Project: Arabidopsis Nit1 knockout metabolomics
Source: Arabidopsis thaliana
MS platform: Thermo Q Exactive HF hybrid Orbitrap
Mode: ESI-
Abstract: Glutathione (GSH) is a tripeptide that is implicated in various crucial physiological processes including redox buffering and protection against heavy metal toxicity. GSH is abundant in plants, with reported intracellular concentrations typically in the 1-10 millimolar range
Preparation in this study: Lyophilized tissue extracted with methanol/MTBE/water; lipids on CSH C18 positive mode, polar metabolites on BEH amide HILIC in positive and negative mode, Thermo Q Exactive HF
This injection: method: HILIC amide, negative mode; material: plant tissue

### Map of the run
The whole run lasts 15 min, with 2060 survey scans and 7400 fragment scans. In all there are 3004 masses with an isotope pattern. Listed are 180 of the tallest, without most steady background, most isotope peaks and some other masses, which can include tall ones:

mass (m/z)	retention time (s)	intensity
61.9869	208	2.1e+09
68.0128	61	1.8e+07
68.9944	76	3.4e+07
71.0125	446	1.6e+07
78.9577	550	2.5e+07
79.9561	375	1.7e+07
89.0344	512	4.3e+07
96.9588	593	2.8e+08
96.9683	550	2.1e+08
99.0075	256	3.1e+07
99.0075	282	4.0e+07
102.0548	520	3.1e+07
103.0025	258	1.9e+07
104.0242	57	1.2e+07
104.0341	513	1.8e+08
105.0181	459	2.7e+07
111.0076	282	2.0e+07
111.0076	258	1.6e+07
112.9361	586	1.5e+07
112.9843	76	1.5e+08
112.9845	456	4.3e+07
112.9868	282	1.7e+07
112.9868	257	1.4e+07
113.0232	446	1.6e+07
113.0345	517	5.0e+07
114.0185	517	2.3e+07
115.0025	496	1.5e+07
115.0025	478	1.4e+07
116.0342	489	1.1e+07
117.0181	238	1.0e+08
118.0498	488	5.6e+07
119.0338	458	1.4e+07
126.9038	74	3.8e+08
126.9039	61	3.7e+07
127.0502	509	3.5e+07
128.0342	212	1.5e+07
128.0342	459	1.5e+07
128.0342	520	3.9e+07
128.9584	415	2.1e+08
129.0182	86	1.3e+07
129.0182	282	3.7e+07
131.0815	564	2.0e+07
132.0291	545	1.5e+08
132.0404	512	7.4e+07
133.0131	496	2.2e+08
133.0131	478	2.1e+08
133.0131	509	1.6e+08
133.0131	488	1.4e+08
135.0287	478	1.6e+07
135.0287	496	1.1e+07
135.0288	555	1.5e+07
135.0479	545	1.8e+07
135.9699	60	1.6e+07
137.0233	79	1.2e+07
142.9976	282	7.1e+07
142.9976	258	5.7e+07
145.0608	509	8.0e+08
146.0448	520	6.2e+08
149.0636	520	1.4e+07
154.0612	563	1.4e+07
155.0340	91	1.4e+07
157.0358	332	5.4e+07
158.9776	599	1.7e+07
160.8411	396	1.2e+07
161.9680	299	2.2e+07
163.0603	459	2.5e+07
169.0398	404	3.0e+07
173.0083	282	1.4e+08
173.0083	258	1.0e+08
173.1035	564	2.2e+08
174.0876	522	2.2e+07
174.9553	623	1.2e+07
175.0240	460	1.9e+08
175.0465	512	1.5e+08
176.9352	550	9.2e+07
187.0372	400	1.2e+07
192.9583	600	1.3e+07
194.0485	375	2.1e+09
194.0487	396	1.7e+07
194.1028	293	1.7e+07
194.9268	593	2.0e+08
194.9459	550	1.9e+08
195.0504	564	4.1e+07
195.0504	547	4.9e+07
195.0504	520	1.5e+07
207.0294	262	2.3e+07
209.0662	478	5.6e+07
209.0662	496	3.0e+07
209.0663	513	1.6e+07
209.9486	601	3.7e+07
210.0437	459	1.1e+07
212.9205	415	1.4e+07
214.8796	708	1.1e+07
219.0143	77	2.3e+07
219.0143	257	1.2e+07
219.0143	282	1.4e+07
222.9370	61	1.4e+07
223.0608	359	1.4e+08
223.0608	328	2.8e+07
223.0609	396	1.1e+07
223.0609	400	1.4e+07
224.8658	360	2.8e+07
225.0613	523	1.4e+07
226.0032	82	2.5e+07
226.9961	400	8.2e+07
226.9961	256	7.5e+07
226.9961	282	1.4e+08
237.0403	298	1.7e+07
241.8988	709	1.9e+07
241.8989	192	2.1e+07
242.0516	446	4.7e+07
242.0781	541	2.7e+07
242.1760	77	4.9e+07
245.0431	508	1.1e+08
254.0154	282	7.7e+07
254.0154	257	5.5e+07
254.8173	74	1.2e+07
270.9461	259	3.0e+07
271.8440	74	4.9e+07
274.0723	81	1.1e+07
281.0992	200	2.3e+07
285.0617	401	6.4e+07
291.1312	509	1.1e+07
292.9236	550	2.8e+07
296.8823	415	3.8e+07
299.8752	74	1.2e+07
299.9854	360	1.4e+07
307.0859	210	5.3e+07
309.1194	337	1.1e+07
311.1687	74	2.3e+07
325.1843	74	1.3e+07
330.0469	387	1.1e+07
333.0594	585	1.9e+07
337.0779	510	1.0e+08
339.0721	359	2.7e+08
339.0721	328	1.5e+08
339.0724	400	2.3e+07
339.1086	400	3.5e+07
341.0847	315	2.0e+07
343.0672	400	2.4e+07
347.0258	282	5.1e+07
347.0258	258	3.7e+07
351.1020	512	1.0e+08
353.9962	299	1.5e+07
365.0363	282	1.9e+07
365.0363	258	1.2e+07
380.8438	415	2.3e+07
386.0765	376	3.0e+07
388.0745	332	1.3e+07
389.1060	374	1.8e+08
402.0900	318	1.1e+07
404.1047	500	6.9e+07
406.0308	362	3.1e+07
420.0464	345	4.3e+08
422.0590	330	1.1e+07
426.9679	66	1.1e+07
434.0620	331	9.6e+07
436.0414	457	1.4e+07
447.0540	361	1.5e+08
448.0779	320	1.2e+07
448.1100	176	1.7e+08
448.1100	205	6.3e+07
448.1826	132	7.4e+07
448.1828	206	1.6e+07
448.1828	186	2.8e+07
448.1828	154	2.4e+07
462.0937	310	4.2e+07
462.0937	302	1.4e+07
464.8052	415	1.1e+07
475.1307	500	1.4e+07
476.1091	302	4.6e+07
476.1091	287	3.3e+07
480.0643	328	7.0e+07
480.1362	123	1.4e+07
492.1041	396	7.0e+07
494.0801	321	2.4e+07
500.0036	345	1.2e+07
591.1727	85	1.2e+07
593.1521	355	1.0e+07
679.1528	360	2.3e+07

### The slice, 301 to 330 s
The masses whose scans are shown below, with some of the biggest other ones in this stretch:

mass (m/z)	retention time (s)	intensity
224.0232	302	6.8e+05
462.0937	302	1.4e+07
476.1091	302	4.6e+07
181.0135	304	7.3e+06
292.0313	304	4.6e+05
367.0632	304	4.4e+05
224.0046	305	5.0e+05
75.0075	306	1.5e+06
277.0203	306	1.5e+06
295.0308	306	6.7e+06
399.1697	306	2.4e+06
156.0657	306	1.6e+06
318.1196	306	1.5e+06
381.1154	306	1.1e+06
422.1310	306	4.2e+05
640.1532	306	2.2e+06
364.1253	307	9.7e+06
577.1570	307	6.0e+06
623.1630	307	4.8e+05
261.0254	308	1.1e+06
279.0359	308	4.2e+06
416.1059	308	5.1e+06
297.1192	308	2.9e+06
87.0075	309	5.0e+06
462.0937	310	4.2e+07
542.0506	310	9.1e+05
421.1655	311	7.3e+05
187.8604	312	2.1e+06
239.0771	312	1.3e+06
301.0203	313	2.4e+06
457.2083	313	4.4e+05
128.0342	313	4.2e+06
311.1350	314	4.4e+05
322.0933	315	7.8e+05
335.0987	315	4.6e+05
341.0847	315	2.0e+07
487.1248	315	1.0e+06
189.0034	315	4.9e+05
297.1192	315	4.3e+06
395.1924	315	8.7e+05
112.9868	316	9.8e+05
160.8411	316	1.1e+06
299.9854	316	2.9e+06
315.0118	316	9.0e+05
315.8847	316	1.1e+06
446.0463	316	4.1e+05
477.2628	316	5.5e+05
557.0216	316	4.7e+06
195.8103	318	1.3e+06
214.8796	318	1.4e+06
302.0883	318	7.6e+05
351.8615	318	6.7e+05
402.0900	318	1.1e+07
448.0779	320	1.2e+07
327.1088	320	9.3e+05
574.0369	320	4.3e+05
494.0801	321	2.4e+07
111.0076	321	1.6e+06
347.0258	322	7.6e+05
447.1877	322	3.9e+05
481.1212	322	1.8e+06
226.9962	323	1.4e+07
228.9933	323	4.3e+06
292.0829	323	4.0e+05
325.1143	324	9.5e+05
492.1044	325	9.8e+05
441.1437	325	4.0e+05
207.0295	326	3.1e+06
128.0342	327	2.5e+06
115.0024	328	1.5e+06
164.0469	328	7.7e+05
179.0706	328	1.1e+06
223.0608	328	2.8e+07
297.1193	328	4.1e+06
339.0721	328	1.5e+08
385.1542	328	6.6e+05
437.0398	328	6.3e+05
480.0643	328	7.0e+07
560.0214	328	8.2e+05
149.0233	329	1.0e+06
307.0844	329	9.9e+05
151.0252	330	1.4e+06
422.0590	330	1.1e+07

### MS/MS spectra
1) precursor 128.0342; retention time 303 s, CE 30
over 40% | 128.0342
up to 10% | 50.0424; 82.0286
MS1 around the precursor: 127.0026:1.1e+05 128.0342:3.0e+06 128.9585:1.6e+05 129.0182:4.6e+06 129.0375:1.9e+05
Best ion formula, uncertain: C5H6NO3-. This scan alone may not settle the call.
Peaks: 82.0286 = C4H4NO- loss of CH2O2; 128.0342 = C5H6NO3- (precursor)

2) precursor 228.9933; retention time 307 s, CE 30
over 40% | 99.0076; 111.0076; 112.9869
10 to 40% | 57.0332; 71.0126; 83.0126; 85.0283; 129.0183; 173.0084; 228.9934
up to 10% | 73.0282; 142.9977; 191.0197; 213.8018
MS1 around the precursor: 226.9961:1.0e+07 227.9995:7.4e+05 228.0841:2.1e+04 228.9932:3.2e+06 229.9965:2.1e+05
Best ion formula, uncertain: C6H8ClO7-. The selected precursor is its M+2 isotope peak.

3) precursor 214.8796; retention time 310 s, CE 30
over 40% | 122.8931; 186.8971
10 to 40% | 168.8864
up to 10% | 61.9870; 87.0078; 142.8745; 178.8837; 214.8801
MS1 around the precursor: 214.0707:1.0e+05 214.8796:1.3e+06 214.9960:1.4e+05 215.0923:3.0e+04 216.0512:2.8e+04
Likely inorganic or metal-containing ion.

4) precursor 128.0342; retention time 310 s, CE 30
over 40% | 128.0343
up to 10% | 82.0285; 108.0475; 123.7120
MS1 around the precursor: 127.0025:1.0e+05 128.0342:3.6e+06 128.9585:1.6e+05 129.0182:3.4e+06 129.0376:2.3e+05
Composition C5H6NO3-; not identified further. This scan alone may not settle the call.

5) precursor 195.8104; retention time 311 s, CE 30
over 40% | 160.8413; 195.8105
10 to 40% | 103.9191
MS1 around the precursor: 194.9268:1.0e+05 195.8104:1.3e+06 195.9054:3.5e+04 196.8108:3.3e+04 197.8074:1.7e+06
Likely inorganic or metal-containing ion.

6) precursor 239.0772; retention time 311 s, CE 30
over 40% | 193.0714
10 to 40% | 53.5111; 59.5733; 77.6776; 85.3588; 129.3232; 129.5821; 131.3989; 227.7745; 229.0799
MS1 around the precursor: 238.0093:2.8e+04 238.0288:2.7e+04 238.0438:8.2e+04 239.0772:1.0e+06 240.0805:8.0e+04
Best ion formula, uncertain: C8H15O8-. This scan alone may not settle the call. Much of the strong signal is not assigned to this ion.

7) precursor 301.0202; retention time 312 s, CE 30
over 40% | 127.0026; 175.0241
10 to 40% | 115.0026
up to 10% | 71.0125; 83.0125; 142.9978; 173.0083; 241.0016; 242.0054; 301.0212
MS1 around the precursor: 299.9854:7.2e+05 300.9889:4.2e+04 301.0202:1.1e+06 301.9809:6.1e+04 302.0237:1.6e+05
Composition C11H9O10-; not identified further. Another ion of the same compound would help confirm this.

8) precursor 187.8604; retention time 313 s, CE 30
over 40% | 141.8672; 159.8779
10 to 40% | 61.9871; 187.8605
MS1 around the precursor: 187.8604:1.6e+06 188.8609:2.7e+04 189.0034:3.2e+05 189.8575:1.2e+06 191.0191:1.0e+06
Likely inorganic or metal-containing ion.

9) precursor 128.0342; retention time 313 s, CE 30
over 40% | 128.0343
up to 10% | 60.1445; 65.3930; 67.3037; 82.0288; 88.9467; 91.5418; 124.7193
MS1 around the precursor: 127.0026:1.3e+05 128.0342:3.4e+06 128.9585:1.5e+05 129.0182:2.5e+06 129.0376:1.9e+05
Best ion formula, uncertain: C5H6NO3-. This scan alone may not settle the call.

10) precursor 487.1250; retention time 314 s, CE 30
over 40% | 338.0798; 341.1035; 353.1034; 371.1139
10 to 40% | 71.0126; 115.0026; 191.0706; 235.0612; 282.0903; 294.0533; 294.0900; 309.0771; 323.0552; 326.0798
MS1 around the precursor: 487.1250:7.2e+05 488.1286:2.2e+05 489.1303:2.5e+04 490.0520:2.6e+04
Composition C24H23O11-; not identified further.

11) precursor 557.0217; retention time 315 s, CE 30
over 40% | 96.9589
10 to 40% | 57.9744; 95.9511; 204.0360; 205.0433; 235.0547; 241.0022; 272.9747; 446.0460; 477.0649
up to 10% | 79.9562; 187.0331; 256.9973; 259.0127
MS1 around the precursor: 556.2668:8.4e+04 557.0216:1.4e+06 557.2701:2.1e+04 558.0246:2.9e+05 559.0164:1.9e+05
Best ion formula, uncertain: C17H21N2O13S3-.
Candidates for C17H22N2O13S3 [M-H]-, with the chance of each: COn1cc(CC(=NOS(=O)(=O)O)SC2OC(CO)C(O)C(OS(=O)(=O)O)C2O)c2ccccc21 (in silico) (0.15); other (0.85)
Peaks: 57.9744 = CNS-; 96.9589 = HO4S-; 204.0360 = C3H10NO9-; 477.0649 = C17H21N2O10S2- loss of SO3

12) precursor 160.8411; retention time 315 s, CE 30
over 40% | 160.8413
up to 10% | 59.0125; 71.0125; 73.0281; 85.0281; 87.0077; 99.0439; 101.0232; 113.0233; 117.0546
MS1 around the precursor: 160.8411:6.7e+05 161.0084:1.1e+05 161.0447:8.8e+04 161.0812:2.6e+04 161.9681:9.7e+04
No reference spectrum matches. No confident formula.

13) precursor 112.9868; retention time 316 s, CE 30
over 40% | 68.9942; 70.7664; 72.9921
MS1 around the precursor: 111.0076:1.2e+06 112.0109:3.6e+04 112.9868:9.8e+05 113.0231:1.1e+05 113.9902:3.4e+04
Best ion formula, uncertain: C4HO4-. This scan alone may not settle the call.

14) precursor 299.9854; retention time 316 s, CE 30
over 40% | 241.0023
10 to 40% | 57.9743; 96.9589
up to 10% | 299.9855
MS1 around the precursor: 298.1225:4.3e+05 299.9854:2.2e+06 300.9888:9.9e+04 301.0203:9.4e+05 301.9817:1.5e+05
Best ion formula, uncertain: C7H10NO8S2-.
Candidates for C7H11NO8S2 [M-H]-, with the chance of each: N#CSC1OC(COS(=O)(=O)O)C(O)C(O)C1O (in silico) (0.11); other (0.89)
Peaks: 57.9743 = CNS-; 96.9589 = HO4S-; 241.0023 = C6H9O8S- loss of CHNS; 299.9855 = C7H10NO8S2- (precursor)

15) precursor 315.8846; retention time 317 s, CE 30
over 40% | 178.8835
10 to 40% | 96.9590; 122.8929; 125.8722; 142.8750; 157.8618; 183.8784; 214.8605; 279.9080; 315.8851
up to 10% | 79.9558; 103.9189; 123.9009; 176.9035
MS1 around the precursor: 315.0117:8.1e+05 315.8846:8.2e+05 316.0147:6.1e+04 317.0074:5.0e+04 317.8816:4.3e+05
Likely inorganic or metal-containing ion.

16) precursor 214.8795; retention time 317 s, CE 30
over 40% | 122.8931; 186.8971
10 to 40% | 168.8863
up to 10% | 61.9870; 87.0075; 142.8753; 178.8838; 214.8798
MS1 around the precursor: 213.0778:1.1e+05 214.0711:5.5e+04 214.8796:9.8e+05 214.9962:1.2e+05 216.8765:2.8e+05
Likely inorganic or metal-containing ion.

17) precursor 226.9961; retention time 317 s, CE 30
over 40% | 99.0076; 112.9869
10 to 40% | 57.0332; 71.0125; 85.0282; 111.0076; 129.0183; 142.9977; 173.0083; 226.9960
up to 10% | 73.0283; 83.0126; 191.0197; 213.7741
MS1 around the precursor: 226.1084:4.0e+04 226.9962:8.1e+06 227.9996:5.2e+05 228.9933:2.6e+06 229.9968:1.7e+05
C6H8ClO7-; most likely C6H9ClO7 as [M-H]-. No structure assigned.
Candidates, with the chance of each: O=C1OC(C(O)CO)C2(O)OC12O as [M+Cl]- (0.08); 5-[(1S)-1,2-dihydroxyethyl]-4-hydroperoxyoxolane-2,3-dione, O=C1OC(C(O)CO)C(OO)C1=O as [M+Cl]- (0.07); 5-[(1S)-1,2-dihydroxyethyl]-3,3-dihydroxyoxolane-2,4-dione, O=C1OC(C(O)CO)C(=O)C1(O)O as [M+Cl]- (0.06); O=C(O)C(O)C(O)C(Cl)C(O)C(=O)O as [M-H]- (in silico) (0.04); other (0.75)
Peaks: 57.0332 = C3H5O- loss of C3H3ClO6; 71.0125 = C3H3O2- loss of C3H5ClO5; 73.0283 = C3H5O2- loss of C3H3ClO5; 83.0126 = C4H3O2- loss of C2H5ClO5; 85.0282 = C4H5O2- loss of C2H3ClO5; 99.0076 = C4H3O3- loss of C2H5ClO4; 111.0076 = C5H3O3-; 112.9869 = C4HO4-; 129.0183 = C5H5O4- loss of CH3ClO3; 142.9977 = C5H3O5-; 173.0083 = C6H5O6-; 226.9960 = C6H8ClO7- (precursor)

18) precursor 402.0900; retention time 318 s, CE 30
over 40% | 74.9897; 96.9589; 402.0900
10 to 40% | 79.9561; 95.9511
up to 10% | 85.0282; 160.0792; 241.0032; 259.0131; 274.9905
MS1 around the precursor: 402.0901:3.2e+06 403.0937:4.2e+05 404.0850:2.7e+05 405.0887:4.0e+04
C13H24NO9S2-; most likely C13H25NO9S2 as [M-H]-. No structure assigned. Likely class: Organooxygen compounds.
Candidates for C13H25NO9S2 [M-H]-, with the chance of each: 3-Methylpentyl glucosinolate, CCC(C)CCC(=NOS(=O)(=O)O)SC1OC(CO)C(O)C(O)C1O (0.12); n-Hexyl glucosinolate, CCCCCCC(=NOS(=O)(=O)O)SC1OC(CO)C(O)C(O)C1O (0.11); 4-Methylpentyl glucosinolate, CC(C)CCCC(=NOS(=O)(=O)O)SC1OC(CO)C(O)C(O)C1O (0.07); other (0.70)
Peaks: 74.9897 = C2H3OS-; 96.9589 = HO4S-; 160.0792 = C7H14NOS-; 259.0131 = C6H11O9S- loss of C7H13NS; 402.0900 = C13H24NO9S2- (precursor)

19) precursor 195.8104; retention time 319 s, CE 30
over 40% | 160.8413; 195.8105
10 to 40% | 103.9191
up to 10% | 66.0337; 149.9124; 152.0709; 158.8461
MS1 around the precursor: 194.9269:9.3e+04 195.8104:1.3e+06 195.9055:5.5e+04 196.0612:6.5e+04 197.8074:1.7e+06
Likely inorganic or metal-containing ion. This scan alone may not settle the call.

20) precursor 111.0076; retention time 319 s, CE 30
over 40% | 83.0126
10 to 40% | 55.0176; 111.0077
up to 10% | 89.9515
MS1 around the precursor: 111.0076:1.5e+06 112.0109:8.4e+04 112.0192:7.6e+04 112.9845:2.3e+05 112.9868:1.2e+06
C5H3O3-; most likely C5H4O3 as [M-H]-. No structure assigned.
Peaks: 55.0176 = C3H3O- loss of C2O2; 83.0126 = C4H3O2- loss of CO; 111.0077 = C5H3O3- (precursor)

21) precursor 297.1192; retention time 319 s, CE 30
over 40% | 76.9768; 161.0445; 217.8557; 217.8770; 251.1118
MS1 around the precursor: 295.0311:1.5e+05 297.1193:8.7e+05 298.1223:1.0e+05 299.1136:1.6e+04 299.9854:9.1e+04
Best ion formula, uncertain: C11H21O9-.

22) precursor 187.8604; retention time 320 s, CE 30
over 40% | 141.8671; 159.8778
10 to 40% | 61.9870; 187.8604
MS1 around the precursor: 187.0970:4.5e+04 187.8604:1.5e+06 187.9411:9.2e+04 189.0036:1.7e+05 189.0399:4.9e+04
Likely inorganic or metal-containing ion.

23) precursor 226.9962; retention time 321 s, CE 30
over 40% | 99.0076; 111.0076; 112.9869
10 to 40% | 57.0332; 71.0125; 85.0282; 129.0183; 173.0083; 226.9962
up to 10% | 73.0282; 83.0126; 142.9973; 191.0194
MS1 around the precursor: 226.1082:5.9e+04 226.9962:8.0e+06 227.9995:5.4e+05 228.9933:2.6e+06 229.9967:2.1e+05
C6H8ClO7-; most likely C6H9ClO7 as [M-H]-. No structure assigned.
Candidates, with the chance of each: O=C1OC(C(O)CO)C2(O)OC12O as [M+Cl]- (0.08); 5-[(1S)-1,2-dihydroxyethyl]-4-hydroperoxyoxolane-2,3-dione, O=C1OC(C(O)CO)C(OO)C1=O as [M+Cl]- (0.07); 5-[(1S)-1,2-dihydroxyethyl]-3,3-dihydroxyoxolane-2,4-dione, O=C1OC(C(O)CO)C(=O)C1(O)O as [M+Cl]- (0.06); O=C(O)C(O)C(O)C(Cl)C(O)C(=O)O as [M-H]- (in silico) (0.04); other (0.75)
Peaks: 57.0332 = C3H5O- loss of C3H3ClO6; 71.0125 = C3H3O2- loss of C3H5ClO5; 83.0126 = C4H3O2- loss of C2H5ClO5; 85.0282 = C4H5O2- loss of C2H3ClO5; 99.0076 = C4H3O3- loss of C2H5ClO4; 111.0076 = C5H3O3-; 112.9869 = C4HO4-; 129.0183 = C5H5O4- loss of CH3ClO3; 142.9973 = C5H3O5-; 173.0083 = C6H5O6-; 226.9962 = C6H8ClO7- (precursor)

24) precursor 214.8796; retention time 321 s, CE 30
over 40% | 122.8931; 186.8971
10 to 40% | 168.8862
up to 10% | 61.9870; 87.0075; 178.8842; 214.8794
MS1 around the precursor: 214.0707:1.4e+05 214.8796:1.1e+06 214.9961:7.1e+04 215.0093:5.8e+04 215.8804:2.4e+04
Likely inorganic or metal-containing ion.

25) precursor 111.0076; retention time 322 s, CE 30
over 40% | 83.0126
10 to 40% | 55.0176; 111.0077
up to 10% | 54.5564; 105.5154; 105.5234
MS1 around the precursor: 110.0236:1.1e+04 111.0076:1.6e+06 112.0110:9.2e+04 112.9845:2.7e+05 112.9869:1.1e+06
C5H3O3-; most likely C5H4O3 as [M-H]-. No structure assigned. This scan alone may not settle the call.
Candidates for C5H4O3 [M-H]-, with the chance of each: 3-hydroxy-2H-pyran-2-one, O=c1occcc1O (0.12); 2-hydroxyfuran-3-carbaldehyde, O=Cc1ccoc1O (0.05); 5-hydroxyfuran-2-carbaldehyde, O=Cc1ccc(O)o1 (0.05); 3-hydroxyfuran-2-carbaldehyde, O=Cc1occc1O (0.04); 5-hydroxycyclopent-3-ene-1,2-dione, O=C1C=CC(O)C1=O (in silico) (0.03); other (0.71)
Peaks: 55.0176 = C3H3O- loss of C2O2; 83.0126 = C4H3O2- loss of CO; 111.0077 = C5H3O3- (precursor)

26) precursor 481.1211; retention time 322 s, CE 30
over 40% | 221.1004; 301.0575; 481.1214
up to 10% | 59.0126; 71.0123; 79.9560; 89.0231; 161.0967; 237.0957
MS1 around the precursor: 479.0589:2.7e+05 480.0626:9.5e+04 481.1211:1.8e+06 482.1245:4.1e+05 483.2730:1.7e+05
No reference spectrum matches. No confident formula. Mass differences fit C6H12O6 to 301.0575. Fragments with one fitting formula: 59.0126 C2H3O2-.

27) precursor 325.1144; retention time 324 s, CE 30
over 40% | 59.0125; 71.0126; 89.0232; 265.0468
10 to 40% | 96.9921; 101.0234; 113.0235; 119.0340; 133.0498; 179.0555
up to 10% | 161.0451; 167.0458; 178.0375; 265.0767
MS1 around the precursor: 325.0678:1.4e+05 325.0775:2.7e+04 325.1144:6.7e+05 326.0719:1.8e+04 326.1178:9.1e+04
Composition C12H21O10-; not identified further.
Peaks: 59.0125 = C2H3O2-; 71.0126 = C3H3O2-; 89.0232 = C3H5O3-; 96.9921 = C4HO3-; 101.0234 = C4H5O3-; 113.0235 = C5H5O3-; 119.0340 = C4H7O4-; 133.0498 = C5H9O4- loss of C7H12O6; 161.0451 = C6H9O5- loss of C6H12O5; 179.0555 = C6H11O6- loss of C6H10O4

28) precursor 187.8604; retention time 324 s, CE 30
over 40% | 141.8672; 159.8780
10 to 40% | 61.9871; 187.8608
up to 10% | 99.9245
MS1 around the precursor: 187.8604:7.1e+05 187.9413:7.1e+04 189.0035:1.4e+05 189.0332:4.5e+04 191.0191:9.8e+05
Likely inorganic or metal-containing ion.

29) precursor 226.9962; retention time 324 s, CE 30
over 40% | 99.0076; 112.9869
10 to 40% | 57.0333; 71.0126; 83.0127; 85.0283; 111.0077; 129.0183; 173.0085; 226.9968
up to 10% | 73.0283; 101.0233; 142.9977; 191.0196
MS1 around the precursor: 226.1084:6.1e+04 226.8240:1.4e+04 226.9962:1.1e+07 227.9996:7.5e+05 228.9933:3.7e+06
C6H8ClO7-; most likely C6H9ClO7 as [M-H]-. No structure assigned.
Candidates, with the chance of each: O=C1OC(C(O)CO)C2(O)OC12O as [M+Cl]- (0.08); 5-[(1S)-1,2-dihydroxyethyl]-4-hydroperoxyoxolane-2,3-dione, O=C1OC(C(O)CO)C(OO)C1=O as [M+Cl]- (0.07); 5-[(1S)-1,2-dihydroxyethyl]-3,3-dihydroxyoxolane-2,4-dione, O=C1OC(C(O)CO)C(=O)C1(O)O as [M+Cl]- (0.06); O=C(O)C(O)C(O)C(Cl)C(O)C(=O)O as [M-H]- (in silico) (0.04); other (0.75)
Peaks: 57.0333 = C3H5O- loss of C3H3ClO6; 71.0126 = C3H3O2- loss of C3H5ClO5; 73.0283 = C3H5O2- loss of C3H3ClO5; 83.0127 = C4H3O2- loss of C2H5ClO5; 85.0283 = C4H5O2- loss of C2H3ClO5; 99.0076 = C4H3O3- loss of C2H5ClO4; 111.0077 = C5H3O3-; 112.9869 = C4HO4-; 129.0183 = C5H5O4- loss of CH3ClO3; 142.9977 = C5H3O5-; 173.0085 = C6H5O6-; 191.0196 = C6H7O7- loss of HCl; 226.9968 = C6H8ClO7- (precursor)

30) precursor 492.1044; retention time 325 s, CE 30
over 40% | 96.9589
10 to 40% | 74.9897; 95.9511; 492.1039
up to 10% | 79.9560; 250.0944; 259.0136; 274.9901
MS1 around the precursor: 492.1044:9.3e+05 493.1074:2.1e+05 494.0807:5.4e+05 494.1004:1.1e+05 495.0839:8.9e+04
Likely (Methylsulfinyl)octyl glucosinolate, C[S+]([O-])CCCCCCCCC(=NOS(=O)(=O)O)SC1OC(CO)C(O)C(O)C1O or a close isomer (C16H31NO10S3, [M-H]-). Likely class: Organooxygen compounds.
Candidates for C16H31NO10S3 [M-H]-, with the chance of each: (Methylsulfinyl)octyl glucosinolate, C[S+]([O-])CCCCCCCCC(=NOS(=O)(=O)O)SC1OC(CO)C(O)C(O)C1O (0.34); other (0.66)
Peaks: 74.9897 = C2H3OS-; 96.9589 = HO4S-; 492.1039 = C16H30NO10S3- (precursor)

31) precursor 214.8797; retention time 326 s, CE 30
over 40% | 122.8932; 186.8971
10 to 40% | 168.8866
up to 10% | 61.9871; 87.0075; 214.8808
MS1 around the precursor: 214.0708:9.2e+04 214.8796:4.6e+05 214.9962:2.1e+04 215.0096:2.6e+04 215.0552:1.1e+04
Likely inorganic or metal-containing ion.

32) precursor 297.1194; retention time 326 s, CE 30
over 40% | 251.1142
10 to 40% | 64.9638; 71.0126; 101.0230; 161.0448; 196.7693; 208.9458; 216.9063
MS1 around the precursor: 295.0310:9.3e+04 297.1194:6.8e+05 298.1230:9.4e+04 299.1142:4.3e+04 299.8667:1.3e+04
Composition C11H21O9-; not identified further.

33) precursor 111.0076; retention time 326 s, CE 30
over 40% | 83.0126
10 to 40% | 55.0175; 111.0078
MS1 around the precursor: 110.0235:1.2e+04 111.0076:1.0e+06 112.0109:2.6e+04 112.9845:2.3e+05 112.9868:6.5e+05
C5H3O3-; most likely C5H4O3 as [M-H]-. No structure assigned. This scan alone may not settle the call.
Candidates for C5H4O3 [M-H]-, with the chance of each: 3-hydroxy-2H-pyran-2-one, O=c1occcc1O (0.12); 2-hydroxyfuran-3-carbaldehyde, O=Cc1ccoc1O (0.05); 5-hydroxyfuran-2-carbaldehyde, O=Cc1ccc(O)o1 (0.05); 3-hydroxyfuran-2-carbaldehyde, O=Cc1occc1O (0.04); 5-hydroxycyclopent-3-ene-1,2-dione, O=C1C=CC(O)C1=O (in silico) (0.03); other (0.71)
Peaks: 55.0175 = C3H3O- loss of C2O2; 83.0126 = C4H3O2- loss of CO; 111.0078 = C5H3O3- (precursor)

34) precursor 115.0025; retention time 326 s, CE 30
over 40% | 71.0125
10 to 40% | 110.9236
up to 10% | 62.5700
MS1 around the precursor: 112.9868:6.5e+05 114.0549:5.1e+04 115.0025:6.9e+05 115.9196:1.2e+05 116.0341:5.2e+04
C4H3O4-; most likely C4H4O4 as [M-H]-. No structure assigned. This scan alone may not settle the call.
Candidates for C4H4O4 [M-H]-, with the chance of each: Fumaric acid, O=C(O)C=CC(=O)O (0.15); 5,5-dihydroxyfuran-2-one, O=C1C=CC(O)(O)O1 (0.09); 2-formyl-3-hydroxyprop-2-enoic acid, O=CC(=CO)C(=O)O (0.07); 3-hydroxy-4-oxobut-2-enoic acid, O=CC(O)=CC(=O)O (0.06); other (0.63)
Peaks: 71.0125 = C3H3O2- loss of CO2

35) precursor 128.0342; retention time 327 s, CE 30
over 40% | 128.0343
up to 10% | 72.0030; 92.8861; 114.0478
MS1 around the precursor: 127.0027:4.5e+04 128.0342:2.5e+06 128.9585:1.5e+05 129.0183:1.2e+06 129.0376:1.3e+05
Best ion formula, uncertain: C5H6NO3-.

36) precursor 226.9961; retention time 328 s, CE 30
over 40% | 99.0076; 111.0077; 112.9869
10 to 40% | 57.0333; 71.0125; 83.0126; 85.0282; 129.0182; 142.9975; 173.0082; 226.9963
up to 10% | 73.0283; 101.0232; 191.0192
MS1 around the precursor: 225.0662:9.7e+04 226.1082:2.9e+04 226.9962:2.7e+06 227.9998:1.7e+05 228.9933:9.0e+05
C6H8ClO7-; most likely C6H9ClO7 as [M-H]-. No structure assigned.
Candidates, with the chance of each: O=C1OC(C(O)CO)C2(O)OC12O as [M+Cl]- (0.08); 5-[(1S)-1,2-dihydroxyethyl]-4-hydroperoxyoxolane-2,3-dione, O=C1OC(C(O)CO)C(OO)C1=O as [M+Cl]- (0.07); 5-[(1S)-1,2-dihydroxyethyl]-3,3-dihydroxyoxolane-2,4-dione, O=C1OC(C(O)CO)C(=O)C1(O)O as [M+Cl]- (0.06); O=C(O)C(O)C(O)C(Cl)C(O)C(=O)O as [M-H]- (in silico) (0.04); other (0.75)
Peaks: 57.0333 = C3H5O- loss of C3H3ClO6; 71.0125 = C3H3O2- loss of C3H5ClO5; 73.0283 = C3H5O2- loss of C3H3ClO5; 83.0126 = C4H3O2- loss of C2H5ClO5; 85.0282 = C4H5O2- loss of C2H3ClO5; 99.0076 = C4H3O3- loss of C2H5ClO4; 111.0077 = C5H3O3-; 112.9869 = C4HO4-; 129.0182 = C5H5O4- loss of CH3ClO3; 142.9975 = C5H3O5-; 173.0082 = C6H5O6-; 191.0192 = C6H7O7- loss of HCl; 226.9963 = C6H8ClO7- (precursor)

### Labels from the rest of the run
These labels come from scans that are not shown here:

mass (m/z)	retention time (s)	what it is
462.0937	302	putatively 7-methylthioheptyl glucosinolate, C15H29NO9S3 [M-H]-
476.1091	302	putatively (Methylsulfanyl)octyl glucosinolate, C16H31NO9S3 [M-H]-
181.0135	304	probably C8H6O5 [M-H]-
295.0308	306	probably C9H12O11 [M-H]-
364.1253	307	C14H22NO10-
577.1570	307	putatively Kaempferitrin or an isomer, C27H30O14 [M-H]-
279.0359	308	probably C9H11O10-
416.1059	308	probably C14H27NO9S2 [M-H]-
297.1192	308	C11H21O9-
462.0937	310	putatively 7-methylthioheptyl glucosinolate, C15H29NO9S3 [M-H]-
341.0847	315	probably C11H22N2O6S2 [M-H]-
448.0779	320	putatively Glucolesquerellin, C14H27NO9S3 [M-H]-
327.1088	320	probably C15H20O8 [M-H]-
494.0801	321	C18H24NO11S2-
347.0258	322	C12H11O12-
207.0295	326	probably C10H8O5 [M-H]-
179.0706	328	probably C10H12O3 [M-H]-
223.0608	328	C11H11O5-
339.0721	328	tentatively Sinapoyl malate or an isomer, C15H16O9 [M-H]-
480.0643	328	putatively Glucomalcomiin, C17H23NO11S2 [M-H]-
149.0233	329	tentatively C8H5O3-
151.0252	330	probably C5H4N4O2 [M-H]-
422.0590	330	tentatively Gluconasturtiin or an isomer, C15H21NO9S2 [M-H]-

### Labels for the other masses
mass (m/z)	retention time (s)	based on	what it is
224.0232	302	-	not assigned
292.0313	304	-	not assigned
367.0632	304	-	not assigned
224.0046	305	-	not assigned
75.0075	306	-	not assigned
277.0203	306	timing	probably [M-H-H2O]- of the molecule that gives 295.0308 (C9H12O11)
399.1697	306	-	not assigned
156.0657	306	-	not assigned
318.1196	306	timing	probably [M-H]- of the molecule that gives 364.1253 (C13H21NO8)
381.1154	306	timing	probably [M+NO3]- of the molecule that gives 364.1253 (C13H21NO8)
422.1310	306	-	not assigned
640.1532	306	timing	probably [M+NO3]- of the molecule that gives 577.1570 (putatively Kaempferitrin or an isomer)
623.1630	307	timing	probably [M+HCOO]- of the molecule that gives 577.1570 (putatively Kaempferitrin or an isomer)
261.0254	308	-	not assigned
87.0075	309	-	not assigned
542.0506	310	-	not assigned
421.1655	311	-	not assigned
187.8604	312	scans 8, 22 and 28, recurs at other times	probably an inorganic or metal-containing ion (perhaps background, or a peak's tail)
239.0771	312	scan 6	tentatively C8H15O8- (the spectrum may be mixed)
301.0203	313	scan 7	probably C11H9O10-
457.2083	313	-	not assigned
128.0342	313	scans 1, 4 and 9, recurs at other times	tentatively C5H6NO3- (perhaps background, or a peak's tail)
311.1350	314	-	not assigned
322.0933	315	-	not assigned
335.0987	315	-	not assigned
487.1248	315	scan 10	probably C24H23O11-
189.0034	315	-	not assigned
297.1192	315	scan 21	tentatively C11H21O9-
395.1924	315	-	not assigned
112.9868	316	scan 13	tentatively C4HO4-
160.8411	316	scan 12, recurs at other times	not assigned (perhaps background, or a peak's tail)
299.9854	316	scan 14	tentatively C7H10NO8S2-
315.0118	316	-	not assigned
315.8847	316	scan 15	probably an inorganic or metal-containing ion
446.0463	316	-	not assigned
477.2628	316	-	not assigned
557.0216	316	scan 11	tentatively C17H21N2O13S3-
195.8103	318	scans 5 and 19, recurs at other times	probably an inorganic or metal-containing ion (perhaps background, or a peak's tail)
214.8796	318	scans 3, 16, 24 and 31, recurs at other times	probably an inorganic or metal-containing ion (perhaps background, or a peak's tail)
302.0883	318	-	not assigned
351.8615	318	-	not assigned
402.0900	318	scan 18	probably C13H25NO9S2 [M-H]-
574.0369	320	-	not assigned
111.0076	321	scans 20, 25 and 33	probably C5H4O3 [M-H]-
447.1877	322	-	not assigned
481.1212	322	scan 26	not assigned
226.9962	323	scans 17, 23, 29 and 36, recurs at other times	probably C6H9ClO7 [M-H]- (perhaps background, or a peak's tail)
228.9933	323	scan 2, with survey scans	probably an isotope peak of 226.9962
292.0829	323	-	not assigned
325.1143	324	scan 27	C12H21O10-
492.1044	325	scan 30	likely (Methylsulfinyl)octyl glucosinolate or an isomer, C16H31NO10S3 [M-H]-
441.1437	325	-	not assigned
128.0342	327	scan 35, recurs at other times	tentatively C5H6NO3- (perhaps background, or a peak's tail)
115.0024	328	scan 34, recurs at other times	probably C4H4O4 [M-H]- (perhaps background, or a peak's tail)
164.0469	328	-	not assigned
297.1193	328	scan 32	probably C11H21O9-
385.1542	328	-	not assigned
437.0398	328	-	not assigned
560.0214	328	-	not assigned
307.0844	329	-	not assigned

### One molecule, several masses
- At 306 s, 2 masses probably come from one molecule, C9H12O11: 295.0308 [M-H]- and 277.0203 [M-H-H2O]-.
- At 307 s, 3 masses probably come from one molecule, putatively Kaempferitrin or an isomer (C27H30O14): 577.1570 [M-H]-, 623.1630 [M+HCOO]- and 640.1532 [M+NO3]-.
- At 307 s, 3 masses probably come from one molecule, C13H21NO8: 364.1253 [M+HCOO]-, 318.1196 [M-H]- and 381.1154 [M+NO3]-.